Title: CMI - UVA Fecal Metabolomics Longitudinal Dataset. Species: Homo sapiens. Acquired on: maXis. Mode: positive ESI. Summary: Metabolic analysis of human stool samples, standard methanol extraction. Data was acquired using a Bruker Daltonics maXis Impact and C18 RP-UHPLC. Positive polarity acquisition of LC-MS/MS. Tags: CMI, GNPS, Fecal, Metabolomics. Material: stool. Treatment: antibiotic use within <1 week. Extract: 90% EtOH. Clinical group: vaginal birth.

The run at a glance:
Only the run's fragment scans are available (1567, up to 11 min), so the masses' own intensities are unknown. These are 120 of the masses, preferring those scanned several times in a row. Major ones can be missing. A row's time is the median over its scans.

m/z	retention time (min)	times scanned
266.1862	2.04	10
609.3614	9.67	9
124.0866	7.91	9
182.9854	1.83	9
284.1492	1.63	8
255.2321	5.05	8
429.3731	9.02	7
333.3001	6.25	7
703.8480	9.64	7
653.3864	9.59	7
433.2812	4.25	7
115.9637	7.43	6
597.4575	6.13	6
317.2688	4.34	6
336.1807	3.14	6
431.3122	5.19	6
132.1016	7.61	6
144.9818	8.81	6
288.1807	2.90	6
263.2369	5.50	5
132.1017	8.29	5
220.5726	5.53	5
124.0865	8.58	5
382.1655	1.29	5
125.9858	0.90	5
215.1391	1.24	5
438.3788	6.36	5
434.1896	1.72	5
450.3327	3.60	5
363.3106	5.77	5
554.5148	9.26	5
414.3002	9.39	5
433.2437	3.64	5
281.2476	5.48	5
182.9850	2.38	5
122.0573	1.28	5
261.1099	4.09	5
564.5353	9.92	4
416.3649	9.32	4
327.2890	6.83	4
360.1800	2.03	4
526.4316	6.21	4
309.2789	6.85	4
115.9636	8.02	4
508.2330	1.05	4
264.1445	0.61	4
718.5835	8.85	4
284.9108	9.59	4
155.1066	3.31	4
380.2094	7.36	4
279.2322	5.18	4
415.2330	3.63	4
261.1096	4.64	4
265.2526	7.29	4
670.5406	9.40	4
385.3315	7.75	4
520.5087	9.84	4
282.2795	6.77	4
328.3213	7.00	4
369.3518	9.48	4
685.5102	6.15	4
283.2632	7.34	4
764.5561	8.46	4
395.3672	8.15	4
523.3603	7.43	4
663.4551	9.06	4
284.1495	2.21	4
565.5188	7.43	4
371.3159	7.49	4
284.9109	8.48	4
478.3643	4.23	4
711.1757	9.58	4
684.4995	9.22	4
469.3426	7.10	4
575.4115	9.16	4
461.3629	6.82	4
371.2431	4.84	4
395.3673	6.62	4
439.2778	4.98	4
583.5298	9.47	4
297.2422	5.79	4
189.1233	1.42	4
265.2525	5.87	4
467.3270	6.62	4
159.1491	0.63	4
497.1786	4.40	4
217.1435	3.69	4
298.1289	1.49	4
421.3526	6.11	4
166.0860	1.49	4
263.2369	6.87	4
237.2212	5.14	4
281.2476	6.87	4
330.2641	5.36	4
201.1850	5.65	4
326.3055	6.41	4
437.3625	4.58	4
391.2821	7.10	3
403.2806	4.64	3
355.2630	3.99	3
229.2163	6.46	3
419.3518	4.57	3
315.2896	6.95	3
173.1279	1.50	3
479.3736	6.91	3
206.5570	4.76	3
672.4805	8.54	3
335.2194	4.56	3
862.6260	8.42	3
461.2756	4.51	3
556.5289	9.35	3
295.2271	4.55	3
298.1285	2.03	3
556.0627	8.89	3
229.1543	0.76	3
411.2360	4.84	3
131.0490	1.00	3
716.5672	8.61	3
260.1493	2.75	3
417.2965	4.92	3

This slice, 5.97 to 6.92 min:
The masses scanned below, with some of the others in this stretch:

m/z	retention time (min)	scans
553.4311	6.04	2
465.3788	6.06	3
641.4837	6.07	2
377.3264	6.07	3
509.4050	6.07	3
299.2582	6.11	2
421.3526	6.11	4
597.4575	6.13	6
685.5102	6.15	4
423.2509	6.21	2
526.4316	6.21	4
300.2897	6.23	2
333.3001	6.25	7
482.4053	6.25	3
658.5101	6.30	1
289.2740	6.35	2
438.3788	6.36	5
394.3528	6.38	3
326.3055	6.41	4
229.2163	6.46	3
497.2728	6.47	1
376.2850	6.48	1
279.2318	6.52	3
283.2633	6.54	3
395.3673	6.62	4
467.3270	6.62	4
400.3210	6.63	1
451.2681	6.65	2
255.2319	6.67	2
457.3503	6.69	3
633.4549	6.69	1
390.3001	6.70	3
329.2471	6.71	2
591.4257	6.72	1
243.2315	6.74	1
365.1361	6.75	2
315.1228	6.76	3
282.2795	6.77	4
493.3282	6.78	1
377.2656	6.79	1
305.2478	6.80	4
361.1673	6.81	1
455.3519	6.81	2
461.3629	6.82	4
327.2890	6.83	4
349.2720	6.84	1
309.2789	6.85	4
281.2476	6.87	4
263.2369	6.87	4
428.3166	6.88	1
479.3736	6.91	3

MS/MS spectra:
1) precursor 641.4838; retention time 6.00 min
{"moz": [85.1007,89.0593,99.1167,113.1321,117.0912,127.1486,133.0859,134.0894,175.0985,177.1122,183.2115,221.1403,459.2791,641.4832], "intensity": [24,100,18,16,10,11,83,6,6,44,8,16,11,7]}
[M+H]+ of C33H68O11; a weak lead is C13-Alcohol-10-ethoxylate, CCCCCCCCCCCCCOCCOCCOCCOCCOCCOCCOCCOCCOCCOCCO or something close to it. Class: Organooxygen compounds.
Ranked candidates for C33H68O11 [M+H]+:
- C13-Alcohol-10-ethoxylate, CCCCCCCCCCCCCOCCOCCOCCOCCOCCOCCOCCOCCOCCOCCO, p=0.34
- CC(C)CCCCCCCCCCOCCOCCOCCOCCOCCOCCOCCOCCOCCOCCO, p=0.03
- none of these, p=0.63
Fragment ions:
- 85.1007 = C6H13+
- 89.0593 = C4H9O2+
- 99.1167 = C7H15+
- 113.1321 = C8H17+
- 117.0912 = C6H13O2+
- 127.1486 = C9H19+
- 133.0859 = C6H13O3+
- 177.1122 = C8H17O4+
- 459.2791 = C20H43O11+
- 641.4832 = C33H69O11+ (precursor)

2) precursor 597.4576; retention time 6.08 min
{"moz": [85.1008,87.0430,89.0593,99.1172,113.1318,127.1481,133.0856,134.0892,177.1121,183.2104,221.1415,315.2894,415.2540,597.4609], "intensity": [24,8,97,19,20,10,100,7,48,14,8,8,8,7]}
Likely formula C31H64O10 ([M+H]+, ion C31H65O10+). Class: Organooxygen compounds.
Ranked candidates for C31H64O10 [M+H]+:
- CCCCCCCCCCCCCOCCOCCOCCOCCOCCOCCOCCOCCOCCO, p=0.35
- CCCCCCCCCCC(C)COCCOCCOCCOCCOCCOCCOCCOCCOCCO, p=0.04
- CC(C)CCCCCCCCCCOCCOCCOCCOCCOCCOCCOCCOCCOCCO, p=0.04
- CCCCCCCC(CCCCC)OCCOCCOCCOCCOCCOCCOCCOCCOCCO, p=0.03
- none of these, p=0.54
Fragment ions:
- 85.1008 = C6H13+
- 87.0430 = C4H7O2+
- 89.0593 = C4H9O2+
- 99.1172 = C7H15+
- 113.1318 = C8H17+
- 127.1481 = C9H19+
- 133.0856 = C6H13O3+
- 177.1121 = C8H17O4+
- 183.2104 = C13H27+
- 315.2894 = C19H39O3+
- 415.2540 = C18H39O10+
- 597.4609 = C31H65O10+ (precursor)

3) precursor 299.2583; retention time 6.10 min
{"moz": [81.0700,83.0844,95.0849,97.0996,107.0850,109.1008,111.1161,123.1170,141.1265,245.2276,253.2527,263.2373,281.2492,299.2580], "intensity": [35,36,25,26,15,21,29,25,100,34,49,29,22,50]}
Likely formula C18H34O3 ([M+H]+, ion C18H35O3+). Class: Fatty Acyls.
Ranked candidates for C18H34O3 [M+H]+:
- 10-Oxooctadecanoic acid, CCCCCCCCC(=O)CCCCCCCCC(=O)O, p=0.26
- FA 18:1+1O, CCCCCCCCC1OC1CCCCCCCC(=O)O, p=0.05
- none of these, p=0.69
Fragment ions:
- 81.0700 = C6H9+
- 95.0849 = C7H11+
- 107.0850 = C8H11+
- 109.1008 = C8H13+
- 111.1161 = C8H15+
- 123.1170 = C9H15+
- 141.1265 = C9H17O+
- 253.2527 = C17H33O+
- 263.2373 = C18H31O+
- 299.2580 = C18H35O3+ (precursor)

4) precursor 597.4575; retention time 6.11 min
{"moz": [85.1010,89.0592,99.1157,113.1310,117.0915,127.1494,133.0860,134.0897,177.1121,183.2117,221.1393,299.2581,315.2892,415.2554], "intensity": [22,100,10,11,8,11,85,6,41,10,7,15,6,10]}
Likely formula C31H64O10 ([M+H]+, ion C31H65O10+). Class: Organooxygen compounds.
Ranked candidates for C31H64O10 [M+H]+:
- CCCCCCCCCCCCCOCCOCCOCCOCCOCCOCCOCCOCCOCCO, p=0.35
- CCCCCCCCCCC(C)COCCOCCOCCOCCOCCOCCOCCOCCOCCO, p=0.04
- CC(C)CCCCCCCCCCOCCOCCOCCOCCOCCOCCOCCOCCOCCO, p=0.04
- CCCCCCCC(CCCCC)OCCOCCOCCOCCOCCOCCOCCOCCOCCO, p=0.03
- none of these, p=0.54
Fragment ions:
- 85.1010 = C6H13+
- 89.0592 = C4H9O2+
- 99.1157 = C7H15+
- 117.0915 = C6H13O2+
- 133.0860 = C6H13O3+
- 177.1121 = C8H17O4+
- 299.2581 = C18H35O3+
- 315.2892 = C19H39O3+

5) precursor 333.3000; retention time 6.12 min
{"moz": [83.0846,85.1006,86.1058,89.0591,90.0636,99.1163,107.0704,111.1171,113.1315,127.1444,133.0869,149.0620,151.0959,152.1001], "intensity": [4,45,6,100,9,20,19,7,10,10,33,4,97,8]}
[M+H]+ of C19H40O4; a weak lead is 2-[2-(2-tridecoxyethoxy)ethoxy]ethanol, CCCCCCCCCCCCCOCCOCCOCCO or something close to it. Class: Organooxygen compounds.
Fragment ions:
- 83.0846 = C6H11+
- 85.1006 = C6H13+
- 99.1163 = C7H15+
- 107.0704 = C4H11O3+
- 111.1171 = C8H15+
- 113.1315 = C8H17+
- 151.0959 = C6H15O4+

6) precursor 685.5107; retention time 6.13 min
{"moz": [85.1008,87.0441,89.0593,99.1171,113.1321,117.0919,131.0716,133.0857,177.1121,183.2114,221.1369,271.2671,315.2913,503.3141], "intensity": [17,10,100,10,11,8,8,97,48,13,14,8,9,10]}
[M+H]+ of C35H72O12; a weak lead is CCCCCCCCCCCCCOCCOCCOCCOCCOCCOCCOCCOCCOCCOCCOCCO or something close to it. Class: Organooxygen compounds.
Ranked candidates for C35H72O12 [M+H]+:
- CCCCCCCCCCCCCOCCOCCOCCOCCOCCOCCOCCOCCOCCOCCOCCO, p=0.37
- CC(C)CCCCCCCCCCOCCOCCOCCOCCOCCOCCOCCOCCOCCOCCOCCO, p=0.04
- none of these, p=0.59
Fragment ions:
- 85.1008 = C6H13+
- 87.0441 = C4H7O2+
- 89.0593 = C4H9O2+
- 99.1171 = C7H15+
- 113.1321 = C8H17+
- 133.0857 = C6H13O3+
- 177.1121 = C8H17O4+

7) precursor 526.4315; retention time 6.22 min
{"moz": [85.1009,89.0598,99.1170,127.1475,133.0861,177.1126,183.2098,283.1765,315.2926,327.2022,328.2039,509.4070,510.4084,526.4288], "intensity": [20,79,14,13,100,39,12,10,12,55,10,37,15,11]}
Likely formula C27H56O8 ([M+NH4]+, ion C27H60NO8+). Class: Organooxygen compounds.
Ranked candidates for C27H56O8 [M+NH4]+:
- CCCCCCCCCCCCCOCCOCCOCCOCCOCCOCCOCCO, p=0.19
- CCCCCCCCCCCC(C)OCCOCCOCCOCCOCCOCCOCCO (in silico), p=0.10
- none of these, p=0.71
Fragment ions:
- 85.1009 = C6H13+
- 99.1170 = C7H15+
- 127.1475 = C9H19+
- 183.2098 = C13H27+
- 526.4288 = C27H60NO8+ (precursor)

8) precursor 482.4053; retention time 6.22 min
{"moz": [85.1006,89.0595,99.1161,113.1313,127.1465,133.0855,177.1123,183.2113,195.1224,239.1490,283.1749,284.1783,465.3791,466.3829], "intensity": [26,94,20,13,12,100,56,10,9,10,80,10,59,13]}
Likely formula C25H52O7 ([M+NH4]+, ion C25H56NO7+). Class: Organooxygen compounds.
Fragment ions:
- 85.1006 = C6H13+
- 99.1161 = C7H15+
- 113.1313 = C8H17+
- 183.2113 = C13H27+
- 195.1224 = C8H19O5+
- 239.1490 = C10H23O6+
- 283.1749 = C12H27O7+
- 465.3791 = C25H53O7+

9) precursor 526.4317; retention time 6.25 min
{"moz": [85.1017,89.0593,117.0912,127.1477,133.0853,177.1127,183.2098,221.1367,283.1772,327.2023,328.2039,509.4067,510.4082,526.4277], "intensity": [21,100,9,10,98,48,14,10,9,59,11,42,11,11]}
Likely formula C27H56O8 ([M+NH4]+, ion C27H60NO8+). Class: Organooxygen compounds.
Ranked candidates for C27H56O8 [M+NH4]+:
- CCCCCCCCCCCCCOCCOCCOCCOCCOCCOCCOCCO, p=0.19
- CCCCCCCCCCCC(C)OCCOCCOCCOCCOCCOCCOCCO (in silico), p=0.10
- none of these, p=0.71
Fragment ions:
- 85.1017 = C6H13+
- 117.0912 = C6H13O2+
- 127.1477 = C9H19+
- 183.2098 = C13H27+
- 526.4277 = C27H60NO8+ (precursor)

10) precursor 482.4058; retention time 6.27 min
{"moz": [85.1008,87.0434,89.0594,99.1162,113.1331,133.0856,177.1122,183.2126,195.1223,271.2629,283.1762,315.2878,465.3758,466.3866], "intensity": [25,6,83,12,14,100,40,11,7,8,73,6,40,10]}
Likely formula C25H52O7 ([M+NH4]+, ion C25H56NO7+). Class: Organooxygen compounds.
Fragment ions:
- 85.1008 = C6H13+
- 87.0434 = C4H7O2+
- 99.1162 = C7H15+
- 113.1331 = C8H17+
- 195.1223 = C8H19O5+

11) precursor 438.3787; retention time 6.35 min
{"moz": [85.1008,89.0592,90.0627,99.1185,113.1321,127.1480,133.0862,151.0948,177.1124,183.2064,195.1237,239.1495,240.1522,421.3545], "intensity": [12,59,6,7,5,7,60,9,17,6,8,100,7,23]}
Likely formula C23H48O6 ([M+NH4]+, ion C23H52NO6+). Class: Organooxygen compounds.
Fragment ions:
- 85.1008 = C6H13+
- 113.1321 = C8H17+
- 127.1480 = C9H19+
- 239.1495 = C10H23O6+

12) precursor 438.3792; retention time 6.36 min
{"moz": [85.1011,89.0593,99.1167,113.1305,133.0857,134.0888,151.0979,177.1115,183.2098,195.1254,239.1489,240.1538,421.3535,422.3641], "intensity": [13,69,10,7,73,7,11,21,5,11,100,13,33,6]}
Likely formula C23H48O6 ([M+NH4]+, ion C23H52NO6+). Class: Organooxygen compounds.
Fragment ions:
- 85.1011 = C6H13+
- 99.1167 = C7H15+
- 183.2098 = C13H27+
- 239.1489 = C10H23O6+

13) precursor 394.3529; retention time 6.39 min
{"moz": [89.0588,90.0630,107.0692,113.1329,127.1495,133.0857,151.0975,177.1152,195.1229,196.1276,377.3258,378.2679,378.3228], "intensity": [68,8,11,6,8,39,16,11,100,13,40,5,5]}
Likely formula C21H44O5 ([M+NH4]+, ion C21H48NO5+). Class: Organooxygen compounds.
Fragment ions:
- 107.0692 = C4H11O3+
- 113.1329 = C8H17+
- 195.1229 = C8H19O5+
- 377.3258 = C21H45O5+

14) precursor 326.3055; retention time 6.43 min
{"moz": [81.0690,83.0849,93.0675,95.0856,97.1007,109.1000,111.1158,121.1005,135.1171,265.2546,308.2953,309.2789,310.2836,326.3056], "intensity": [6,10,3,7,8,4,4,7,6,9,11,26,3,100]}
Composition C20H40NO2+; not identified further. Class: Organonitrogen compounds.
Fragment ions:
- 81.0690 = C6H9+
- 83.0849 = C6H11+
- 95.0856 = C7H11+
- 97.1007 = C7H13+
- 109.1000 = C8H13+
- 111.1158 = C8H15+
- 121.1005 = C9H13+
- 135.1171 = C10H15+
- 309.2789 = C20H37O2+
- 326.3056 = C20H40NO2+ (precursor)

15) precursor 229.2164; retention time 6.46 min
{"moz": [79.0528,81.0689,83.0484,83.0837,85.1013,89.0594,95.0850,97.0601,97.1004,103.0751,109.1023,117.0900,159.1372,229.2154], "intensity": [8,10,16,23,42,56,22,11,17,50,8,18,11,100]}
Likely formula C14H28O2 ([M+H]+, ion C14H29O2+). Class: Fatty Acyls.
Ranked candidates for C14H28O2 [M+H]+:
- Ethyl dodecanoate, CCCCCCCCCCCC(=O)OCC, p=0.08
- Myristic acid, CCCCCCCCCCCCCC(=O)O, p=0.07
- none of these, p=0.85
Fragment ions:
- 81.0689 = C6H9+
- 83.0484 = C5H7O+
- 85.1013 = C6H13+
- 95.0850 = C7H11+
- 97.1004 = C7H13+
- 103.0751 = C5H11O2+
- 117.0900 = C6H13O2+
- 159.1372 = C9H19O2+
- 229.2154 = C14H29O2+ (precursor)

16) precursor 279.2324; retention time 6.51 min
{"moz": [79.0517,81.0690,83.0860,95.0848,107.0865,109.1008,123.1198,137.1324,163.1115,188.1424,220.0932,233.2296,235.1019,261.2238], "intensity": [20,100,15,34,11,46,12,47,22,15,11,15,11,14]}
Composition C18H31O2+; not identified further.
Fragment ions:
- 81.0690 = C6H9+
- 83.0860 = C6H11+
- 95.0848 = C7H11+
- 109.1008 = C8H13+
- 137.1324 = C10H17+
- 163.1115 = C11H15O+

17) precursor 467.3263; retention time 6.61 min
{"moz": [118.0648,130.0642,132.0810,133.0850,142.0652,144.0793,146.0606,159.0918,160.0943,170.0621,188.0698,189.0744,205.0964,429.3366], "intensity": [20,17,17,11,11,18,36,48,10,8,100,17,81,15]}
Tentatively the lipid FA 18:2 amide of tryptophan (C29H42N2O3, [M+H]+).
Fragment ions:
- 118.0648 = C8H8N+
- 130.0642 = C9H8N+
- 132.0810 = C9H10N+
- 142.0652 = C10H8N+
- 146.0606 = C9H8NO+
- 159.0918 = C10H11N2+
- 188.0698 = C11H10NO2+
- 205.0964 = C11H13N2O2+

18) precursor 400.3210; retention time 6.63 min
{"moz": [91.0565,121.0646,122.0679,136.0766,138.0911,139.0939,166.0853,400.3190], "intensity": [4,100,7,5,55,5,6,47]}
Likely formula C26H41NO2 ([M+H]+, ion C26H42NO2+). Class: Phenols.
Fragment ions:
- 121.0646 = C8H9O+
- 138.0911 = C8H12NO+
- 166.0853 = C9H12NO2+
- 400.3190 = C26H42NO2+ (precursor)

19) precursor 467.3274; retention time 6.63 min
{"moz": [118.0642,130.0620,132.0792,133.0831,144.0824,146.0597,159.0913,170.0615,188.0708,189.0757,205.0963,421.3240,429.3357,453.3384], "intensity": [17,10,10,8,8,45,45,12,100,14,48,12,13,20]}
Likely formula C29H42N2O3 ([M+H]+, ion C29H43N2O3+). Class: Carboxylic acids and derivatives.
Fragment ions:
- 118.0642 = C8H8N+
- 146.0597 = C9H8NO+
- 159.0913 = C10H11N2+
- 188.0708 = C11H10NO2+
- 205.0963 = C11H13N2O2+

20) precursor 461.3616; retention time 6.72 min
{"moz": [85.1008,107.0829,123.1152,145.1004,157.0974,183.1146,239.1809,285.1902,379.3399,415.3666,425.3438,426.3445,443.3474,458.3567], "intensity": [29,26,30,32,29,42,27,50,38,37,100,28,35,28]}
Ion formula probably C29H49O4+. A better scan would help confirm this. Much of the strong signal is not assigned to this ion.

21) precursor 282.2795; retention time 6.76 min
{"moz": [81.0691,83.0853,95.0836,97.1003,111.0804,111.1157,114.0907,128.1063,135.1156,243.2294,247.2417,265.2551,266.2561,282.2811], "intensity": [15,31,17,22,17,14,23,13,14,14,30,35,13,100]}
Precursor loses H2O + NH3 to 247.2417. Low-mass fragments fit 128.1063 C7H14NO+, 111.0804 C7H11O+, 83.0853 C6H11+.

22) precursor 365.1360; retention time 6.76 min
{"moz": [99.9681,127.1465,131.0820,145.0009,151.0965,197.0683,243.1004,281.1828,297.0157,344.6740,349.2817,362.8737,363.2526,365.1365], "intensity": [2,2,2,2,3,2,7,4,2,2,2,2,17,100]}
Ion formula probably C20H22NaO5+.

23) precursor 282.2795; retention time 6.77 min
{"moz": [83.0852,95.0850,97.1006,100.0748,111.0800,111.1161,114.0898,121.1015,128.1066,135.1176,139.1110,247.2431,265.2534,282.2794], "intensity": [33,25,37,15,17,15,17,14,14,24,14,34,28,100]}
Likely formula C18H35NO ([M+H]+, ion C18H36NO+). Class: Fatty Acyls.
Fragment ions:
- 83.0852 = C6H11+
- 95.0850 = C7H11+
- 97.1006 = C7H13+
- 100.0748 = C5H10NO+
- 111.0800 = C7H11O+
- 111.1161 = C8H15+
- 121.1015 = C9H13+
- 128.1066 = C7H14NO+
- 139.1110 = C9H15O+
- 282.2794 = C18H36NO+ (precursor)

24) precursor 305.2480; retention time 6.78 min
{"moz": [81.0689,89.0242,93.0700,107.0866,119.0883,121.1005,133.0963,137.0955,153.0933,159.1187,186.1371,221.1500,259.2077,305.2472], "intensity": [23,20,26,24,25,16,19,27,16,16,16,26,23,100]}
Composition C20H33O2+; not identified further.

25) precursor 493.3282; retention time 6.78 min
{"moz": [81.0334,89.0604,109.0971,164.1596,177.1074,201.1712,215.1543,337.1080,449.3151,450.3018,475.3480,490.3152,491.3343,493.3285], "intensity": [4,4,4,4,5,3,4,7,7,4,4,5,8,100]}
Composition C30H46NaO4+; not identified further. This ion alone may not settle the call.

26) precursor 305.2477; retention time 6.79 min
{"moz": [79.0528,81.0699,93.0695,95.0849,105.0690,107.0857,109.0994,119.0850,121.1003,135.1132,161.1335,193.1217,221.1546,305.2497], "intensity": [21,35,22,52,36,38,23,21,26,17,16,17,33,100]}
Low-mass fragments fit 119.0850 C9H11+, 107.0857 C8H11+, 95.0849 C7H11+, 93.0695 C7H9+, 81.0699 C6H9+.

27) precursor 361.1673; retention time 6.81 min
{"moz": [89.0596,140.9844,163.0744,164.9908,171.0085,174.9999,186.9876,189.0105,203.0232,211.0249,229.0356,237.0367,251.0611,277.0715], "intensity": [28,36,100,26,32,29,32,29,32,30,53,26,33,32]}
Low-mass fragments fit 89.0596 C4H9O2+. Commonly read as 89.0596 (polyethylene glycol unit), though other structures fit.

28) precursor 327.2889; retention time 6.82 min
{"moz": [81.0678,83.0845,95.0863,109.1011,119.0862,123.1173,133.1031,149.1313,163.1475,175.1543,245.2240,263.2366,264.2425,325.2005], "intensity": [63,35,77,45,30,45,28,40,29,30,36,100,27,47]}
Composition C20H39O3+; not identified further.
Fragment ions:
- 83.0845 = C6H11+
- 95.0863 = C7H11+
- 109.1011 = C8H13+
- 119.0862 = C9H11+
- 123.1173 = C9H15+
- 149.1313 = C11H17+
- 163.1475 = C12H19+
- 263.2366 = C18H31O+

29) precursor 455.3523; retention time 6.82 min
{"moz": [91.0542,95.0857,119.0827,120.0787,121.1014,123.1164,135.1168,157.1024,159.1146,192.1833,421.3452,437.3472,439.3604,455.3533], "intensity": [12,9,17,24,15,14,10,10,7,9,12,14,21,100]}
Composition C30H47O3+; not identified further.

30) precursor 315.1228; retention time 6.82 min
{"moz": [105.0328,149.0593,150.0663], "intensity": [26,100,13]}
[M+H]+ of C18H18O5; best candidate, uncertain: Diethylene glycol dibenzoate, O=C(OCCOCCOC(=O)c1ccccc1)c1ccccc1. A better scan would help confirm this.
Ranked candidates for C18H18O5 [M+H]+:
- Diethylene glycol dibenzoate, O=C(OCCOCCOC(=O)c1ccccc1)c1ccccc1, p=0.52
- 2-[2-(2-benzoyloxyethoxy)ethyl]benzoic acid, O=C(OCCOCCc1ccccc1C(=O)O)c1ccccc1, p=0.03
- none of these, p=0.45
Fragment ions:
- 105.0328 = C7H5O+
- 149.0593 = C9H9O2+
- 150.0663 = C9H10O2+•

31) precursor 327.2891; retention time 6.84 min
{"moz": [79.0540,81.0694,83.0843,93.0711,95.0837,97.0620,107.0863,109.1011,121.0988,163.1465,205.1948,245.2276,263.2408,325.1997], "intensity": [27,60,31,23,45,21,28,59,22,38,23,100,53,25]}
Composition C20H39O3+; not identified further.

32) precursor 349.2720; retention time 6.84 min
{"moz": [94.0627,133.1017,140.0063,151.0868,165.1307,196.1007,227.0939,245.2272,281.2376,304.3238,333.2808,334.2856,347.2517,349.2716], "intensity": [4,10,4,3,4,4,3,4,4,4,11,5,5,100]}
Ion formula probably C20H38NaO3+. This ion alone may not settle the call.

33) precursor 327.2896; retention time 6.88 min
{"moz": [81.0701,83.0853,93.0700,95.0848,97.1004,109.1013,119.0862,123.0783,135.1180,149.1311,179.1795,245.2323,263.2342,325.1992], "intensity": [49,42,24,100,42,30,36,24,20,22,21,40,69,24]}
Tentatively the lipid FA 18:1;O ethyl ester (C20H38O3, [M+H]+). A better scan would help confirm this.
Fragment ions:
- 81.0701 = C6H9+
- 83.0853 = C6H11+
- 93.0700 = C7H9+
- 95.0848 = C7H11+
- 97.1004 = C7H13+
- 109.1013 = C8H13+
- 119.0862 = C9H11+
- 179.1795 = C13H23+

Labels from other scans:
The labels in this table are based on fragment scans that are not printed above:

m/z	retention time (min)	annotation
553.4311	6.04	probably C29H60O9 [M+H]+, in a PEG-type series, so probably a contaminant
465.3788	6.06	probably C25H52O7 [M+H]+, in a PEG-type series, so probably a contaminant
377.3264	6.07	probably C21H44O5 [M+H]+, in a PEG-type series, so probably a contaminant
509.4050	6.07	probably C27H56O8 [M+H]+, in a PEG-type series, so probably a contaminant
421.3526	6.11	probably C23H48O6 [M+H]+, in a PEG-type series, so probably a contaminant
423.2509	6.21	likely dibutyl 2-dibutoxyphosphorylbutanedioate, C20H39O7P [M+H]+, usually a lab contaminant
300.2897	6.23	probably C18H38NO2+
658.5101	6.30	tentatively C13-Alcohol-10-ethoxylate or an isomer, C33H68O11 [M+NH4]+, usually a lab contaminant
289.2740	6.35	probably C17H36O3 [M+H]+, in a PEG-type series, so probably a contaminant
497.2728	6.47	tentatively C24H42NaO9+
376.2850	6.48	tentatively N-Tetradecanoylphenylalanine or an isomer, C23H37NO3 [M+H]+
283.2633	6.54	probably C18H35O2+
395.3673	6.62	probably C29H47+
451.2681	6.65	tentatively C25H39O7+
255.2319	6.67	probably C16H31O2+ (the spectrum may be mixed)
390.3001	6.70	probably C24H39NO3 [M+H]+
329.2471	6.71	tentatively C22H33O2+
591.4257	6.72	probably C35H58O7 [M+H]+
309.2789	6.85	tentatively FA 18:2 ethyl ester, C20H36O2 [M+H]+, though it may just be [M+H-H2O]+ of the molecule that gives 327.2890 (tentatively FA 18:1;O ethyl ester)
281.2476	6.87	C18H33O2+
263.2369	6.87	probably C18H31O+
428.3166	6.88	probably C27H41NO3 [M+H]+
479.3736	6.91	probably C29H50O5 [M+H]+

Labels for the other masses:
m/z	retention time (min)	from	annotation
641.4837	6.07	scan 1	tentatively C13-Alcohol-10-ethoxylate or an isomer, C33H68O11 [M+H]+, usually a lab contaminant
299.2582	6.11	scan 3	probably C18H34O3 [M+H]+
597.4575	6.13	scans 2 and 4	probably C31H64O10 [M+H]+, in a PEG-type series, so probably a contaminant
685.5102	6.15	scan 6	tentatively CCCCCCCCCCCCCOCCOCCOCCOCCOCCOCCOCCOCCOCCOCCOCCO or an isomer, C35H72O12 [M+H]+, usually a lab contaminant
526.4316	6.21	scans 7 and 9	probably C27H56O8 [M+NH4]+
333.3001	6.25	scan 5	tentatively 2-[2-(2-tridecoxyethoxy)ethoxy]ethanol or an isomer, C19H40O4 [M+H]+, usually a lab contaminant
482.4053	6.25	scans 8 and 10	probably C25H52O7 [M+NH4]+
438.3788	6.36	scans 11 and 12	probably C23H48O6 [M+NH4]+
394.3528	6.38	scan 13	probably C21H44O5 [M+NH4]+
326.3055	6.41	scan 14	C20H40NO2+
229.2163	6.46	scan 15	probably C14H28O2 [M+H]+
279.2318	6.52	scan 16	C18H31O2+
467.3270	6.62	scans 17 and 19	tentatively FA 18:2 amide of tryptophan, C29H42N2O3 [M+H]+
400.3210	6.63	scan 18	probably C26H41NO2 [M+H]+
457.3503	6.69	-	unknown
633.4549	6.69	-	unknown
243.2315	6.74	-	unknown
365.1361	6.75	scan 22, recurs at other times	tentatively C20H22NaO5+ (perhaps background, or a peak's tail)
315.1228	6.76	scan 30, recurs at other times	tentatively Diethylene glycol dibenzoate, C18H18O5 [M+H]+, usually a lab contaminant (perhaps background, or a peak's tail)
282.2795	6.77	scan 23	probably C18H35NO [M+H]+
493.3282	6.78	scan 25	probably C30H46NaO4+
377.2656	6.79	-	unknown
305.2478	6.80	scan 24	probably C20H33O2+
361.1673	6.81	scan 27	unknown
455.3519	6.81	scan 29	probably C30H47O3+
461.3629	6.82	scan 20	tentatively C29H49O4+ (the spectrum may be mixed)
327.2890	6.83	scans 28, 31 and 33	tentatively FA 18:1;O ethyl ester, C20H38O3 [M+H]+
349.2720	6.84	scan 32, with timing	probably [M+Na]+ of the molecule that gives 327.2890 (tentatively FA 18:1;O ethyl ester)

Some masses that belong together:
- At 6.83 min, 2 masses probably come from one molecule, tentatively FA 18:1;O ethyl ester (C20H38O3): 327.2890 [M+H]+ and 349.2720 [M+Na]+.